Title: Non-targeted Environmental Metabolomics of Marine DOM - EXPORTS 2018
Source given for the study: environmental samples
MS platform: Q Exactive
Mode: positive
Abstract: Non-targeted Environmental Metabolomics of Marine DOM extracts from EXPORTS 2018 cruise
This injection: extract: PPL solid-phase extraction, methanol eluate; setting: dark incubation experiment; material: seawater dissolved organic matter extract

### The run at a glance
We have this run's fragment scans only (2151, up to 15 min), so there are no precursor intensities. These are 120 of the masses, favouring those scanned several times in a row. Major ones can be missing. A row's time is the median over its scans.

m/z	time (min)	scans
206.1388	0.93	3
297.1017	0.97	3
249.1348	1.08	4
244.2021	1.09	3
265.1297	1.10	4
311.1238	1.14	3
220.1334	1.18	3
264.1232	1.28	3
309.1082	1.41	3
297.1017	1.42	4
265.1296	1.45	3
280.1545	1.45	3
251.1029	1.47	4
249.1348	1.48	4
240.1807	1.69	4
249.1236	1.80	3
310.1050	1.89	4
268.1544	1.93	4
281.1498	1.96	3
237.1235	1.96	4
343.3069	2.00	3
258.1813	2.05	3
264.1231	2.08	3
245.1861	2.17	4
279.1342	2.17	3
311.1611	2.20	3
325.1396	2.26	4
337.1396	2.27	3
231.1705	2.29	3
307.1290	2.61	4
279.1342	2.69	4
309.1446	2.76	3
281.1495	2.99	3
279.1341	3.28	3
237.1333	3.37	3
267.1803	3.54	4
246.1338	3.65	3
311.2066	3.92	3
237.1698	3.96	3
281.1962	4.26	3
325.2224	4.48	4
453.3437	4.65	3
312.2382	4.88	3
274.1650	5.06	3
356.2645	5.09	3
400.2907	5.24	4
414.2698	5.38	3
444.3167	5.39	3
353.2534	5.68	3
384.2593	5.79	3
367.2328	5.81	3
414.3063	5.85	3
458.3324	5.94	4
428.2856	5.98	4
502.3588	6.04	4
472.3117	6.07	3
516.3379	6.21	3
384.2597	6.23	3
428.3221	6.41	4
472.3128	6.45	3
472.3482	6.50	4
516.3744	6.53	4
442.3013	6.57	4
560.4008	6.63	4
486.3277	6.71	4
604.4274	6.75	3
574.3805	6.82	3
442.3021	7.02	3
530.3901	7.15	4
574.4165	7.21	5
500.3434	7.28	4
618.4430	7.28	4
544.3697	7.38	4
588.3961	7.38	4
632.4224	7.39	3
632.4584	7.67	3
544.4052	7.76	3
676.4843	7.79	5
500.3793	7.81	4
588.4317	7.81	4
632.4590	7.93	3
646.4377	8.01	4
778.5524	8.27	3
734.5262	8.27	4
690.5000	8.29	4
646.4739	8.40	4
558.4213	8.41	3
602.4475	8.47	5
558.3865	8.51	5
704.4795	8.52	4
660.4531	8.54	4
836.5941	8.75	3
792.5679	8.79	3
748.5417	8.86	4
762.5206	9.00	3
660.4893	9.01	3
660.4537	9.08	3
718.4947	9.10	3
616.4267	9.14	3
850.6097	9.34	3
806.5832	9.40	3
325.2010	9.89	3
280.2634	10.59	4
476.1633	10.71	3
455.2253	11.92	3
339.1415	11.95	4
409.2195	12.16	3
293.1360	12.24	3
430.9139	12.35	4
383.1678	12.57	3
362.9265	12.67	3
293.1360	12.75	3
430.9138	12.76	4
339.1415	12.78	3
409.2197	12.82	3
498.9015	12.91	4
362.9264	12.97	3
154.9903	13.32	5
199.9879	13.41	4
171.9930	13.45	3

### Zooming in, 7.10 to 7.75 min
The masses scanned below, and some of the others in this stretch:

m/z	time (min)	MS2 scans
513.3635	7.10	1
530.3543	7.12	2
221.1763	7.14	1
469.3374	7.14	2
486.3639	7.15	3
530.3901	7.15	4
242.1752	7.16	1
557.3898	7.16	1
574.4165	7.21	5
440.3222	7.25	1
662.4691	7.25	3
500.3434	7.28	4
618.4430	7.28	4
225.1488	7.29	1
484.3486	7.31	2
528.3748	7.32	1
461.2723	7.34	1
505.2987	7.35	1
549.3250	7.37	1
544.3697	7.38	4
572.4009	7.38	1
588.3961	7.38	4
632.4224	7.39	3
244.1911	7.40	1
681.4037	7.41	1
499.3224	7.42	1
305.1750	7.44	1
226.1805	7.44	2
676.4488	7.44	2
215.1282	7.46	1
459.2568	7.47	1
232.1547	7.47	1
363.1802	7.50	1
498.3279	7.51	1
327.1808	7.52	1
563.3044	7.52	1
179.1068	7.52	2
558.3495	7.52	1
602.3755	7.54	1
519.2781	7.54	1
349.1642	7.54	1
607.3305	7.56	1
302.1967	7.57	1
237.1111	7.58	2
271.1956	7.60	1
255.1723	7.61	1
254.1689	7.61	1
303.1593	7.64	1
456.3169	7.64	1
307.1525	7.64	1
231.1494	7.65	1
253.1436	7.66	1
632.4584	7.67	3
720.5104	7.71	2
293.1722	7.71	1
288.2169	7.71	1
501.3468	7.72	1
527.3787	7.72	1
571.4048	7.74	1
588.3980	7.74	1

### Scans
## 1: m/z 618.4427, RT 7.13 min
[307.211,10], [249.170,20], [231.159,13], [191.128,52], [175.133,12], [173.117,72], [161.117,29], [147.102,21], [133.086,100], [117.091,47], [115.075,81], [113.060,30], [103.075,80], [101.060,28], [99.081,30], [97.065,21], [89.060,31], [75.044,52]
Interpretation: Ion formula probably C29H64NO12+.
Peak formulas, by exact mass: 75.044 = C3H7O2+ | 89.060 = C4H9O2+ | 97.065 = C6H9O+ | 99.081 = C6H11O+ | 101.060 = C5H9O2+ | 103.075 = C5H11O2+ | 113.060 = C6H9O2+ | 115.075 = C6H11O2+ | 117.091 = C6H13O2+ | 133.086 = C6H13O3+ | 147.102 = C7H15O3+ | 161.117 = C8H17O3+ | 173.117 = C9H17O3+ | 175.133 = C9H19O3+ | 191.128 = C9H19O4+ | 231.159 = C12H23O4+ | 249.170 = C12H25O5+ | 307.211 = C15H31O6+

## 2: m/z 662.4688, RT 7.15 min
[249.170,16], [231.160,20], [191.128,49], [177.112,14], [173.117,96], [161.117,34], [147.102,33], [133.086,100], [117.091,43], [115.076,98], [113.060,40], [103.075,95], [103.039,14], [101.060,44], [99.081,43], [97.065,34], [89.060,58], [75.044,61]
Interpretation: C31H68NO13+; most likely C31H64O13 as [M+NH4]+. No structure assigned.
Peak formulas, by exact mass: 75.044 = C3H7O2+ | 89.060 = C4H9O2+ | 97.065 = C6H9O+ | 99.081 = C6H11O+ | 101.060 = C5H9O2+ | 103.039 = C4H7O3+ | 103.075 = C5H11O2+ | 113.060 = C6H9O2+ | 115.076 = C6H11O2+ | 117.091 = C6H13O2+ | 133.086 = C6H13O3+ | 147.102 = C7H15O3+ | 161.117 = C8H17O3+ | 173.117 = C9H17O3+ | 177.112 = C8H17O4+ | 191.128 = C9H19O4+ | 231.160 = C12H23O4+ | 249.170 = C12H25O5+

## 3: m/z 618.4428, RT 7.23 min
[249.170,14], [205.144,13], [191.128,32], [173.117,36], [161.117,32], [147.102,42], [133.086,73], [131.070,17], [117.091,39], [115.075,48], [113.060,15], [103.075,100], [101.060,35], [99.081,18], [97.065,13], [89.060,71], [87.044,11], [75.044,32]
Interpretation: C29H64NO12+; most likely C29H60O12 as [M+NH4]+. No structure assigned. Class: Organooxygen compounds.
Peak formulas, by exact mass: 75.044 = C3H7O2+ | 87.044 = C4H7O2+ | 89.060 = C4H9O2+ | 97.065 = C6H9O+ | 99.081 = C6H11O+ | 101.060 = C5H9O2+ | 103.075 = C5H11O2+ | 113.060 = C6H9O2+ | 115.075 = C6H11O2+ | 117.091 = C6H13O2+ | 131.070 = C6H11O3+ | 133.086 = C6H13O3+ | 147.102 = C7H15O3+ | 161.117 = C8H17O3+ | 173.117 = C9H17O3+ | 191.128 = C9H19O4+ | 205.144 = C10H21O4+ | 249.170 = C12H25O5+

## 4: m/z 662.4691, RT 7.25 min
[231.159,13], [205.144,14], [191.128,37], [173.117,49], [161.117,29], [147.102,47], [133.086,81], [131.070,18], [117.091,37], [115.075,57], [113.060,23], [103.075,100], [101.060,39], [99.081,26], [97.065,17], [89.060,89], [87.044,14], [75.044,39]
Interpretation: C31H68NO13+; most likely C31H64O13 as [M+NH4]+. No structure assigned. Class: Organooxygen compounds.
Peak formulas, by exact mass: 75.044 = C3H7O2+ | 87.044 = C4H7O2+ | 89.060 = C4H9O2+ | 97.065 = C6H9O+ | 99.081 = C6H11O+ | 101.060 = C5H9O2+ | 103.075 = C5H11O2+ | 113.060 = C6H9O2+ | 115.075 = C6H11O2+ | 117.091 = C6H13O2+ | 131.070 = C6H11O3+ | 133.086 = C6H13O3+ | 147.102 = C7H15O3+ | 161.117 = C8H17O3+ | 173.117 = C9H17O3+ | 191.128 = C9H19O4+ | 205.144 = C10H21O4+ | 231.159 = C12H23O4+

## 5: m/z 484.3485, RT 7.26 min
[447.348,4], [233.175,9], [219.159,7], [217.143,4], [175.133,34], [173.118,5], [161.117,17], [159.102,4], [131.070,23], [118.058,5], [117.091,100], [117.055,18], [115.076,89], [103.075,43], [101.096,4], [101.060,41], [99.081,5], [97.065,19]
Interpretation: C23H50NO9+; most likely C23H46O9 as [M+NH4]+. No structure assigned.
Peak formulas, by exact mass: 97.065 = C6H9O+ | 99.081 = C6H11O+ | 101.060 = C5H9O2+ | 101.096 = C6H13O+ | 103.075 = C5H11O2+ | 115.076 = C6H11O2+ | 117.055 = C5H9O3+ | 117.091 = C6H13O2+ | 131.070 = C6H11O3+ | 159.102 = C8H15O3+ | 161.117 = C8H17O3+ | 173.118 = C9H17O3+ | 175.133 = C9H19O3+ | 217.143 = C11H21O4+ | 219.159 = C11H23O4+ | 233.175 = C12H25O4+

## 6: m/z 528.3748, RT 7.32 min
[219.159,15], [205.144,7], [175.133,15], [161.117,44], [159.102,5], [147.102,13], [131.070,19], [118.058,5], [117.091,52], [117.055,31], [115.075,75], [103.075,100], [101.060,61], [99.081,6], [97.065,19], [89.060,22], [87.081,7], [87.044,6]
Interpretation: Ion formula probably C25H54NO10+. This spectrum alone may not be enough to confirm it.
Peak formulas, by exact mass: 87.044 = C4H7O2+ | 87.081 = C5H11O+ | 89.060 = C4H9O2+ | 97.065 = C6H9O+ | 99.081 = C6H11O+ | 101.060 = C5H9O2+ | 103.075 = C5H11O2+ | 115.075 = C6H11O2+ | 117.055 = C5H9O3+ | 117.091 = C6H13O2+ | 131.070 = C6H11O3+ | 147.102 = C7H15O3+ | 159.102 = C8H15O3+ | 161.117 = C8H17O3+ | 175.133 = C9H19O3+ | 205.144 = C10H21O4+ | 219.159 = C11H23O4+

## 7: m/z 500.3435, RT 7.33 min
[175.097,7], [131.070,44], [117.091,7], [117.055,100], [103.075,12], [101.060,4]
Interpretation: C23H50NO10+; most likely C23H46O10 as [M+NH4]+. No structure assigned.
Peak formulas, by exact mass: 101.060 = C5H9O2+ | 103.075 = C5H11O2+ | 117.055 = C5H9O3+ | 117.091 = C6H13O2+ | 131.070 = C6H11O3+ | 175.097 = C8H15O4+
Possible structures for C23H46O10 [M+NH4]+ (probability): CC(O)COC(C)COC(C)COC(C)COC(C)COC(C)COC(C)COCC(=O)O (in silico), p=0.12 | CC(CO)OCC(C)OCC(C)OCC(C)OCC(C)OCC(C)OCC(C)OCC(=O)O (in silico), p=0.04 | CC(O)COC(C)COC(C)COC(C)COC(C)COC(C)COC(C)COC(=O)CO (in silico), p=0.03 | something else, p=0.81

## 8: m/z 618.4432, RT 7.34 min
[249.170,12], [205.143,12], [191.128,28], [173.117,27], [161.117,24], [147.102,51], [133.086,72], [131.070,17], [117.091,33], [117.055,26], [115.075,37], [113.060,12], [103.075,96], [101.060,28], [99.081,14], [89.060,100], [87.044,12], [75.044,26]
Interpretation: C29H64NO12+; most likely C29H60O12 as [M+NH4]+. No structure assigned.
Peak formulas, by exact mass: 75.044 = C3H7O2+ | 87.044 = C4H7O2+ | 89.060 = C4H9O2+ | 99.081 = C6H11O+ | 101.060 = C5H9O2+ | 103.075 = C5H11O2+ | 113.060 = C6H9O2+ | 115.075 = C6H11O2+ | 117.055 = C5H9O3+ | 117.091 = C6H13O2+ | 131.070 = C6H11O3+ | 133.086 = C6H13O3+ | 147.102 = C7H15O3+ | 161.117 = C8H17O3+ | 173.117 = C9H17O3+ | 191.128 = C9H19O4+ | 205.143 = C10H21O4+ | 249.170 = C12H25O5+

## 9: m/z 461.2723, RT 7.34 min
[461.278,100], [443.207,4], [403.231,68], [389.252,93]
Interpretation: Ranked ion formulas (unconfirmed): C27H41O4S+, score 0.22; C21H42NaO9+, score 0.11.

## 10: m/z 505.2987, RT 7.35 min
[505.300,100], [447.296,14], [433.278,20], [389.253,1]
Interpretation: Appears at about the same time as scan 7, and the two masses fit one molecule, C23H46O10, as [M+NH4]+ there and [M+Na]+ here. So this ion is probably C23H46NaO10+.
Peak formulas, by exact mass: 389.253 = C20H37O7+ | 433.278 = C20H42NaO8+ (C3H4O2 lost) | 447.296 = C23H43O8+ | 505.300 = precursor

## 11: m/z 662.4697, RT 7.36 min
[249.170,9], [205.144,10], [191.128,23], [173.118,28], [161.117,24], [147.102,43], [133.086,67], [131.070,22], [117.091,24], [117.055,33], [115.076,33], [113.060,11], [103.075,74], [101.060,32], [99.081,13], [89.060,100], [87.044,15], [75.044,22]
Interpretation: C31H68NO13+; most likely C31H64O13 as [M+NH4]+. No structure assigned.
Peak formulas, by exact mass: 75.044 = C3H7O2+ | 87.044 = C4H7O2+ | 89.060 = C4H9O2+ | 99.081 = C6H11O+ | 101.060 = C5H9O2+ | 103.075 = C5H11O2+ | 113.060 = C6H9O2+ | 115.076 = C6H11O2+ | 117.055 = C5H9O3+ | 117.091 = C6H13O2+ | 131.070 = C6H11O3+ | 133.086 = C6H13O3+ | 147.102 = C7H15O3+ | 161.117 = C8H17O3+ | 173.118 = C9H17O3+ | 191.128 = C9H19O4+ | 205.144 = C10H21O4+ | 249.170 = C12H25O5+

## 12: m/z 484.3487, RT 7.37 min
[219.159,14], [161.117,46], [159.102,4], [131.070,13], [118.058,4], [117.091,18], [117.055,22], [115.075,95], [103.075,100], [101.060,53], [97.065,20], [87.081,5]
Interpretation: C23H50NO9+; most likely C23H46O9 as [M+NH4]+. No structure assigned.
Peak formulas, by exact mass: 87.081 = C5H11O+ | 97.065 = C6H9O+ | 101.060 = C5H9O2+ | 103.075 = C5H11O2+ | 115.075 = C6H11O2+ | 117.055 = C5H9O3+ | 117.091 = C6H13O2+ | 131.070 = C6H11O3+ | 159.102 = C8H15O3+ | 161.117 = C8H17O3+ | 219.159 = C11H23O4+

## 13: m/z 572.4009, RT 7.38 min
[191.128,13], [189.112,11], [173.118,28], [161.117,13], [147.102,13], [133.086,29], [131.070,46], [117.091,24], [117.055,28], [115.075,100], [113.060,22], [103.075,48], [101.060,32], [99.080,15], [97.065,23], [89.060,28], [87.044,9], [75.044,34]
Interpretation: Ion formula probably C27H58NO11+.
Peak formulas, by exact mass: 75.044 = C3H7O2+ | 87.044 = C4H7O2+ | 89.060 = C4H9O2+ | 97.065 = C6H9O+ | 99.080 = C6H11O+ | 101.060 = C5H9O2+ | 103.075 = C5H11O2+ | 113.060 = C6H9O2+ | 115.075 = C6H11O2+ | 117.055 = C5H9O3+ | 117.091 = C6H13O2+ | 131.070 = C6H11O3+ | 133.086 = C6H13O3+ | 147.102 = C7H15O3+ | 161.117 = C8H17O3+ | 173.118 = C9H17O3+ | 189.112 = C9H17O4+ | 191.128 = C9H19O4+

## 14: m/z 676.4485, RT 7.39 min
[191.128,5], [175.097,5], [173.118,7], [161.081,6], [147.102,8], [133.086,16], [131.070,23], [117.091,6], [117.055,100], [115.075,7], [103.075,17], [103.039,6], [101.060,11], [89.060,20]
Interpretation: Ion formula probably C31H66NO14+. This spectrum alone may not be enough to confirm it.
Peak formulas, by exact mass: 89.060 = C4H9O2+ | 101.060 = C5H9O2+ | 103.039 = C4H7O3+ | 103.075 = C5H11O2+ | 115.075 = C6H11O2+ | 117.055 = C5H9O3+ | 117.091 = C6H13O2+ | 131.070 = C6H11O3+ | 133.086 = C6H13O3+ | 147.102 = C7H15O3+ | 161.081 = C7H13O4+ | 173.118 = C9H17O3+ | 175.097 = C8H15O4+ | 191.128 = C9H19O4+

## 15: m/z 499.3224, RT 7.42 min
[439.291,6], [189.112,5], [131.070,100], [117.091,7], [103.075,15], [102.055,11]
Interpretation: Ranked ion formulas (unconfirmed): C22H47N2O10+, score 0.24. Small ions: 131.070 C6H11O3+, 117.091 C6H13O2+, 103.075 C5H11O2+, 102.055 C4H8NO2+.

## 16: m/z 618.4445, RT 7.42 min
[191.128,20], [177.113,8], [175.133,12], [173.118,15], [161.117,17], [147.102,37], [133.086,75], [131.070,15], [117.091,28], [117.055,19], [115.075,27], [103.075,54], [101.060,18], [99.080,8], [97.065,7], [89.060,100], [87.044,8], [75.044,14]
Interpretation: C29H64NO12+; most likely C29H60O12 as [M+NH4]+. No structure assigned.
Peak formulas, by exact mass: 75.044 = C3H7O2+ | 87.044 = C4H7O2+ | 89.060 = C4H9O2+ | 97.065 = C6H9O+ | 99.080 = C6H11O+ | 101.060 = C5H9O2+ | 103.075 = C5H11O2+ | 115.075 = C6H11O2+ | 117.055 = C5H9O3+ | 117.091 = C6H13O2+ | 131.070 = C6H11O3+ | 133.086 = C6H13O3+ | 147.102 = C7H15O3+ | 161.117 = C8H17O3+ | 173.118 = C9H17O3+ | 175.133 = C9H19O3+ | 177.113 = C8H17O4+ | 191.128 = C9H19O4+

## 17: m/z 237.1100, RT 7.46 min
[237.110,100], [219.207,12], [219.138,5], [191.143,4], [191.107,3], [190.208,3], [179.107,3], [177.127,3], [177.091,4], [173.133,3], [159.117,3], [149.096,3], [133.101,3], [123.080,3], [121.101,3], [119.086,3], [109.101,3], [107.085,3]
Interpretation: C11H18NaO4+; most likely C11H18O4 as [M+Na]+. No structure assigned. This ion alone may not settle the call.
Peak formulas, by exact mass: 107.085 = C8H11+ | 109.101 = C8H13+ | 119.086 = C9H11+ | 121.101 = C9H13+ | 123.080 = C8H11O+ | 133.101 = C10H13+ | 149.096 = C10H13O+ | 177.091 = C11H13O2+ | 179.107 = C11H15O2+ | 237.110 = precursor

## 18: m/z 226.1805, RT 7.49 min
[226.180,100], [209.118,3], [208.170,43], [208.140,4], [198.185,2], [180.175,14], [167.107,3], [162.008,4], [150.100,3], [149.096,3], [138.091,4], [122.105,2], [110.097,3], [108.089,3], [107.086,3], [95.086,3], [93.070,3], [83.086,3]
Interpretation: C13H24NO2+; most likely C13H23NO2 as [M+H]+. No structure assigned.
Peak formulas, by exact mass: 83.086 = C6H11+ | 93.070 = C7H9+ | 95.086 = C7H11+ | 107.086 = C8H11+ | 110.097 = C7H12N+ | 138.091 = C8H12NO+ (C5H12O lost) | 149.096 = C10H13O+ | 167.107 = C10H15O2+ (C3H9N lost) | 180.175 = C12H22N+ (CH2O2 lost) | 198.185 = C12H24NO+ (CO lost) | 208.170 = C13H22NO+ (H2O lost) | 226.180 = precursor

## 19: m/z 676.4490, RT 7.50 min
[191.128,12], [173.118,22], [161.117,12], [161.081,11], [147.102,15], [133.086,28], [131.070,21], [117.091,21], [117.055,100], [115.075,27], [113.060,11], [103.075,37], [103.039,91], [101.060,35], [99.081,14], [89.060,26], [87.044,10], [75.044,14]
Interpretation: Small ions: 173.118 C9H17O3+, 161.117 C8H17O3+, 161.081 C7H13O4+, 147.102 C7H15O3+, 133.086 C6H13O3+, 131.070 C6H11O3+, 117.091 C6H13O2+, 117.055 C5H9O3+, 115.075 C6H11O2+, 113.060 C6H9O2+, 103.075 C5H11O2+, 103.039 C4H7O3+, 101.060 C5H9O2+, 99.081 C6H11O+, 89.060 C4H9O2+, 87.044 C4H7O2+, 75.044 C3H7O2+. Possible markers: 133.086 (polyethylene glycol unit), 89.060 (polyethylene glycol unit).

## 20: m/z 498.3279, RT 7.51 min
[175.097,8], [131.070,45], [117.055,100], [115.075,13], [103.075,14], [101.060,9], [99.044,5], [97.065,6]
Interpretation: C23H48NO10+; most likely C23H44O10 as [M+NH4]+. No structure assigned.
Peak formulas, by exact mass: 97.065 = C6H9O+ | 99.044 = C5H7O2+ | 101.060 = C5H9O2+ | 103.075 = C5H11O2+ | 115.075 = C6H11O2+ | 117.055 = C5H9O3+ | 131.070 = C6H11O3+ | 175.097 = C8H15O4+

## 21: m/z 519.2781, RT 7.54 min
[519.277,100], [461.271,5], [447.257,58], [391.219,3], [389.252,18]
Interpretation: Ion formula probably C23H44NaO11+.
Peak formulas, by exact mass: 389.252 = C18H38NaO7+ | 447.257 = C20H40NaO9+ (C3H4O2 lost) | 461.271 = C21H42NaO9+ (C2H2O2 lost) | 519.277 = precursor

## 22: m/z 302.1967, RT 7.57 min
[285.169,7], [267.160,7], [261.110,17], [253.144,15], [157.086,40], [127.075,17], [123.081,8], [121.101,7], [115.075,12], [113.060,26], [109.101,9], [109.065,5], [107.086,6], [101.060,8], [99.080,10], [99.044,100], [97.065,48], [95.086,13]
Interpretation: C15H28NO5+; most likely C15H24O5 as [M+NH4]+. No structure assigned.
Peak formulas, by exact mass: 95.086 = C7H11+ | 97.065 = C6H9O+ | 99.044 = C5H7O2+ | 99.080 = C6H11O+ | 101.060 = C5H9O2+ | 107.086 = C8H11+ | 109.065 = C7H9O+ | 109.101 = C8H13+ | 113.060 = C6H9O2+ | 115.075 = C6H11O2+ | 121.101 = C9H13+ | 123.081 = C8H11O+ | 127.075 = C7H11O2+ | 157.086 = C8H13O3+ | 253.144 = C14H21O4+ | 267.160 = C15H23O4+ (H2O + NH3 lost) | 285.169 = C15H25O5+ (NH3 lost)

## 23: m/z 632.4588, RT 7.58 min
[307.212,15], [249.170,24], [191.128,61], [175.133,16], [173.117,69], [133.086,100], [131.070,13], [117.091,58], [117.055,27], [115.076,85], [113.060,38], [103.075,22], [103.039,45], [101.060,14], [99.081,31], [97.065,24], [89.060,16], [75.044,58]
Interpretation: [M+NH4]+ of C30H62O12; a weak lead is CC(O)COC(C)COC(C)COC(COCC(C)OCC(C)OC(C)CO)COCC(C)OCC(C)OC(C)CO or something close to it.
Peak formulas, by exact mass: 75.044 = C3H7O2+ | 89.060 = C4H9O2+ | 97.065 = C6H9O+ | 99.081 = C6H11O+ | 101.060 = C5H9O2+ | 103.039 = C4H7O3+ | 103.075 = C5H11O2+ | 113.060 = C6H9O2+ | 115.076 = C6H11O2+ | 117.055 = C5H9O3+ | 117.091 = C6H13O2+ | 131.070 = C6H11O3+ | 133.086 = C6H13O3+ | 173.117 = C9H17O3+ | 175.133 = C9H19O3+ | 191.128 = C9H19O4+ | 249.170 = C12H25O5+ | 307.212 = C15H31O6+

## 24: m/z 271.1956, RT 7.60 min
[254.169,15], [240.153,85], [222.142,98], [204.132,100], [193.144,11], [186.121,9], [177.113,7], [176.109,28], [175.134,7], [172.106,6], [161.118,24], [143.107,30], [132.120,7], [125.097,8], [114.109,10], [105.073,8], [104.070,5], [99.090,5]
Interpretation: Precursor loses NH3 to 254.169, CH5N to 240.153.

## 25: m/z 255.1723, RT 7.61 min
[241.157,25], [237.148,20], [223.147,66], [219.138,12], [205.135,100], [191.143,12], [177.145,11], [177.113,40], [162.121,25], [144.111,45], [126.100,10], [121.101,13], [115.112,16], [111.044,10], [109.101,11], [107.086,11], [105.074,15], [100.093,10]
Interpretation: Precursor loses CH4O to 223.147. Small ions: 121.101 C9H13+, 111.044 C6H7O2+, 109.101 C8H13+, 107.086 C8H11+.

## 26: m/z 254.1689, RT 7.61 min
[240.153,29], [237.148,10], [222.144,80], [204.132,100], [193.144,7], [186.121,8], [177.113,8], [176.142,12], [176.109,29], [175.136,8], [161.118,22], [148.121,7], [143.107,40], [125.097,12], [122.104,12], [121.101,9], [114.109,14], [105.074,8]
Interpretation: Small ions: 121.101 C9H13+.

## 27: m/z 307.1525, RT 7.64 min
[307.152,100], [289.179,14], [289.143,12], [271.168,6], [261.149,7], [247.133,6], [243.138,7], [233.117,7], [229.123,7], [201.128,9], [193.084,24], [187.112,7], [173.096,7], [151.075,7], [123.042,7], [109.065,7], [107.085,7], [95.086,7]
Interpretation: Comes out with scan 22, and the two masses fit one molecule, C15H24O5, as [M+NH4]+ there and [M+Na]+ here. The ion is then C15H24NaO5+.
Peak formulas, by exact mass: 95.086 = C7H11+ | 107.085 = C8H11+ | 109.065 = C7H9O+ | 123.042 = C5H8NaO2+ | 151.075 = C9H11O2+ | 173.096 = C12H13O+ | 187.112 = C13H15O+ | 193.084 = C9H14NaO3+ | 201.128 = C14H17O+ | 229.123 = C15H17O2+ | 233.117 = C14H17O3+ | 247.133 = C15H19O3+ | 307.152 = precursor

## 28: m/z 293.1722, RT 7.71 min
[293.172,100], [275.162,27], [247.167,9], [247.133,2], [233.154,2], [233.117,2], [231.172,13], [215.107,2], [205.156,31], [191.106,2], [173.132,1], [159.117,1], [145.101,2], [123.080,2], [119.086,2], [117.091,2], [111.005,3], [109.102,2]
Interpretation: C15H26NaO4+; most likely C15H26O4 as [M+Na]+. No structure assigned.
Peak formulas, by exact mass: 109.102 = C8H13+ | 111.005 = C3H4NaO3+ | 117.091 = C6H13O2+ | 119.086 = C9H11+ | 123.080 = C8H11O+ | 145.101 = C11H13+ | 159.117 = C12H15+ | 173.132 = C13H17+ | 205.156 = C12H22NaO+ (C3H4O3 lost) | 231.172 = C14H24NaO+ (CH2O3 lost) | 233.154 = C15H21O2+ | 247.167 = C14H24NaO2+ (CH2O2 lost) | 275.162 = C15H24NaO3+ (H2O lost) | 293.172 = precursor

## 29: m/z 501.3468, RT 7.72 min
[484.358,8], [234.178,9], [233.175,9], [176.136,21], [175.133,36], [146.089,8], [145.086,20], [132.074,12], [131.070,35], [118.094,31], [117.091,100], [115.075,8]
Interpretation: Ion formula probably C23H50NO10+. The selected precursor is its M+1 isotope peak.

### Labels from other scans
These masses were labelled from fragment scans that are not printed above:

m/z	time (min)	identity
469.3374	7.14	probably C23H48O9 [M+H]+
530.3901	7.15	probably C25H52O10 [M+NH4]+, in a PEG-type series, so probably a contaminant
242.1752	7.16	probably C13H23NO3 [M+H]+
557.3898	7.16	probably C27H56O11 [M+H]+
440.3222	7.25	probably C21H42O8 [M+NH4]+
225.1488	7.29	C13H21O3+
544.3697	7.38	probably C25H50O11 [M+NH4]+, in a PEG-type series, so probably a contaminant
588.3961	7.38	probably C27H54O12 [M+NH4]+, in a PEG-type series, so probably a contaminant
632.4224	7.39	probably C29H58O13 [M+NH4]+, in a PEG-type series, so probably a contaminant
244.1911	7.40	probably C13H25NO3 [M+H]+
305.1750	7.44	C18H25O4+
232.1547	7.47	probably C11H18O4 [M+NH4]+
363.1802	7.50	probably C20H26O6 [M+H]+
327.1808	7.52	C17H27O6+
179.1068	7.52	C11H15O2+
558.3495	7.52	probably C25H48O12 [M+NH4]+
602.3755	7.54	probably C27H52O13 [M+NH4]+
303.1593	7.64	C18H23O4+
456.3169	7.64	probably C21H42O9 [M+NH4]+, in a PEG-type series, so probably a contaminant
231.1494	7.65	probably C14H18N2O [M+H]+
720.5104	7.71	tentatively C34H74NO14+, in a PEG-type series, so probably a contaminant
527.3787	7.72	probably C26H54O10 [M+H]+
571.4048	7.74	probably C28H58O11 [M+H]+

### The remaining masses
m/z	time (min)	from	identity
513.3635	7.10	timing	probably [M+H]+ of the molecule that gives 530.3901 (C25H52O10), in a PEG-type series, so probably a contaminant
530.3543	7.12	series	likely an ethoxylated polymer, in a series 44.026 Da apart in neutral mass
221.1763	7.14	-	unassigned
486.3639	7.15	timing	probably [M+NH4]+ of the molecule that gives 469.3374 (C23H48O9)
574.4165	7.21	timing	probably [M+NH4]+ of the molecule that gives 557.3898 (C27H56O11)
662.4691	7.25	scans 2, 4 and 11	probably C31H64O13 [M+NH4]+, in a PEG-type series, so probably a contaminant
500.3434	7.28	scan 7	probably C23H46O10 [M+NH4]+, in a PEG-type series, so probably a contaminant
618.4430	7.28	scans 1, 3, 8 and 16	probably C29H60O12 [M+NH4]+, in a PEG-type series, so probably a contaminant
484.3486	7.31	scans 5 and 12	probably C23H46O9 [M+NH4]+
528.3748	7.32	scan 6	tentatively C25H54NO10+
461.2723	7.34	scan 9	unassigned
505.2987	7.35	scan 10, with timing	probably [M+Na]+ of the molecule that gives 500.3434 (C23H46O10), in a PEG-type series, so probably a contaminant
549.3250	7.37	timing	probably [M+Na]+ of the molecule that gives 544.3697 (C25H50O11), in a PEG-type series, so probably a contaminant
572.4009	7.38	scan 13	tentatively C27H58NO11+
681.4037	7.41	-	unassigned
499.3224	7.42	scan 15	unassigned
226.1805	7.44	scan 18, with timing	probably [M+H-H2O]+ of the molecule that gives 244.1911 (C13H25NO3)
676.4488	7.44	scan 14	tentatively C31H66NO14+, in a PEG-type series, so probably a contaminant
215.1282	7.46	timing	probably [M+H]+ of the molecule that gives 232.1547 (C11H18O4)
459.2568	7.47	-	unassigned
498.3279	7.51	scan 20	probably C23H44O10 [M+NH4]+
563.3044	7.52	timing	probably [M+Na]+ of the molecule that gives 558.3495 (C25H48O12)
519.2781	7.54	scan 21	tentatively C23H44NaO11+
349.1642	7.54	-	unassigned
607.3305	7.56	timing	probably [M+Na]+ of the molecule that gives 602.3755 (C27H52O13)
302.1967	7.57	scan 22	probably C15H24O5 [M+NH4]+
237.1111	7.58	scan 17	probably C11H18O4 [M+Na]+
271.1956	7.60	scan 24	unassigned
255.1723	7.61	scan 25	unassigned
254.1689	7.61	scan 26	unassigned
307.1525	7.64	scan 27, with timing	probably [M+Na]+ of the molecule that gives 302.1967 (C15H24O5)
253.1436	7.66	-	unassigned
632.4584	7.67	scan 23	tentatively CC(O)COC(C)COC(C)COC(COCC(C)OCC(C)OC(C)CO)COCC(C)OCC(C)OC(C)CO or an isomer, C30H62O12 [M+NH4]+, usually a lab contaminant
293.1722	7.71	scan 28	probably C15H26O4 [M+Na]+
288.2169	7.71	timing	probably [M+NH4]+ of the molecule that gives 293.1722 (C15H26O4)
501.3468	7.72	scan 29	perhaps an isotope peak of C23H50NO10+
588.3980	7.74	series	likely an ethoxylated polymer, in a series 44.026 Da apart in neutral mass

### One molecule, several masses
- At 7.14 min, 2 masses probably come from one molecule, C23H48O9: 469.3374 [M+H]+ and 486.3639 [M+NH4]+.
- At 7.15 min, 2 masses probably come from one molecule, C25H52O10, in a PEG-type series, so probably a contaminant: 530.3901 [M+NH4]+ and 513.3635 [M+H]+.
- At 7.16 min, 2 masses probably come from one molecule, C27H56O11: 557.3898 [M+H]+ and 574.4165 [M+NH4]+.
- At 7.28 min, 2 masses probably come from one molecule, C23H46O10, in a PEG-type series, so probably a contaminant: 500.3434 [M+NH4]+ and 505.2987 [M+Na]+.
- At 7.38 min, 2 masses probably come from one molecule, C25H50O11, in a PEG-type series, so probably a contaminant: 544.3697 [M+NH4]+ and 549.3250 [M+Na]+.
- At 7.40 min, 2 masses probably come from one molecule, C13H25NO3: 244.1911 [M+H]+ and 226.1805 [M+H-H2O]+.
- At 7.47 min, 2 masses probably come from one molecule, C11H18O4: 232.1547 [M+NH4]+ and 215.1282 [M+H]+.
- At 7.52 min, 2 masses probably come from one molecule, C25H48O12: 558.3495 [M+NH4]+ and 563.3044 [M+Na]+.
- At 7.54 min, 2 masses probably come from one molecule, C27H52O13: 602.3755 [M+NH4]+ and 607.3305 [M+Na]+.
- At 7.57 min, 2 masses probably come from one molecule, C15H24O5: 302.1967 [M+NH4]+ and 307.1525 [M+Na]+.
- At 7.71 min, 2 masses probably come from one molecule, C15H26O4: 293.1722 [M+Na]+ and 288.2169 [M+NH4]+.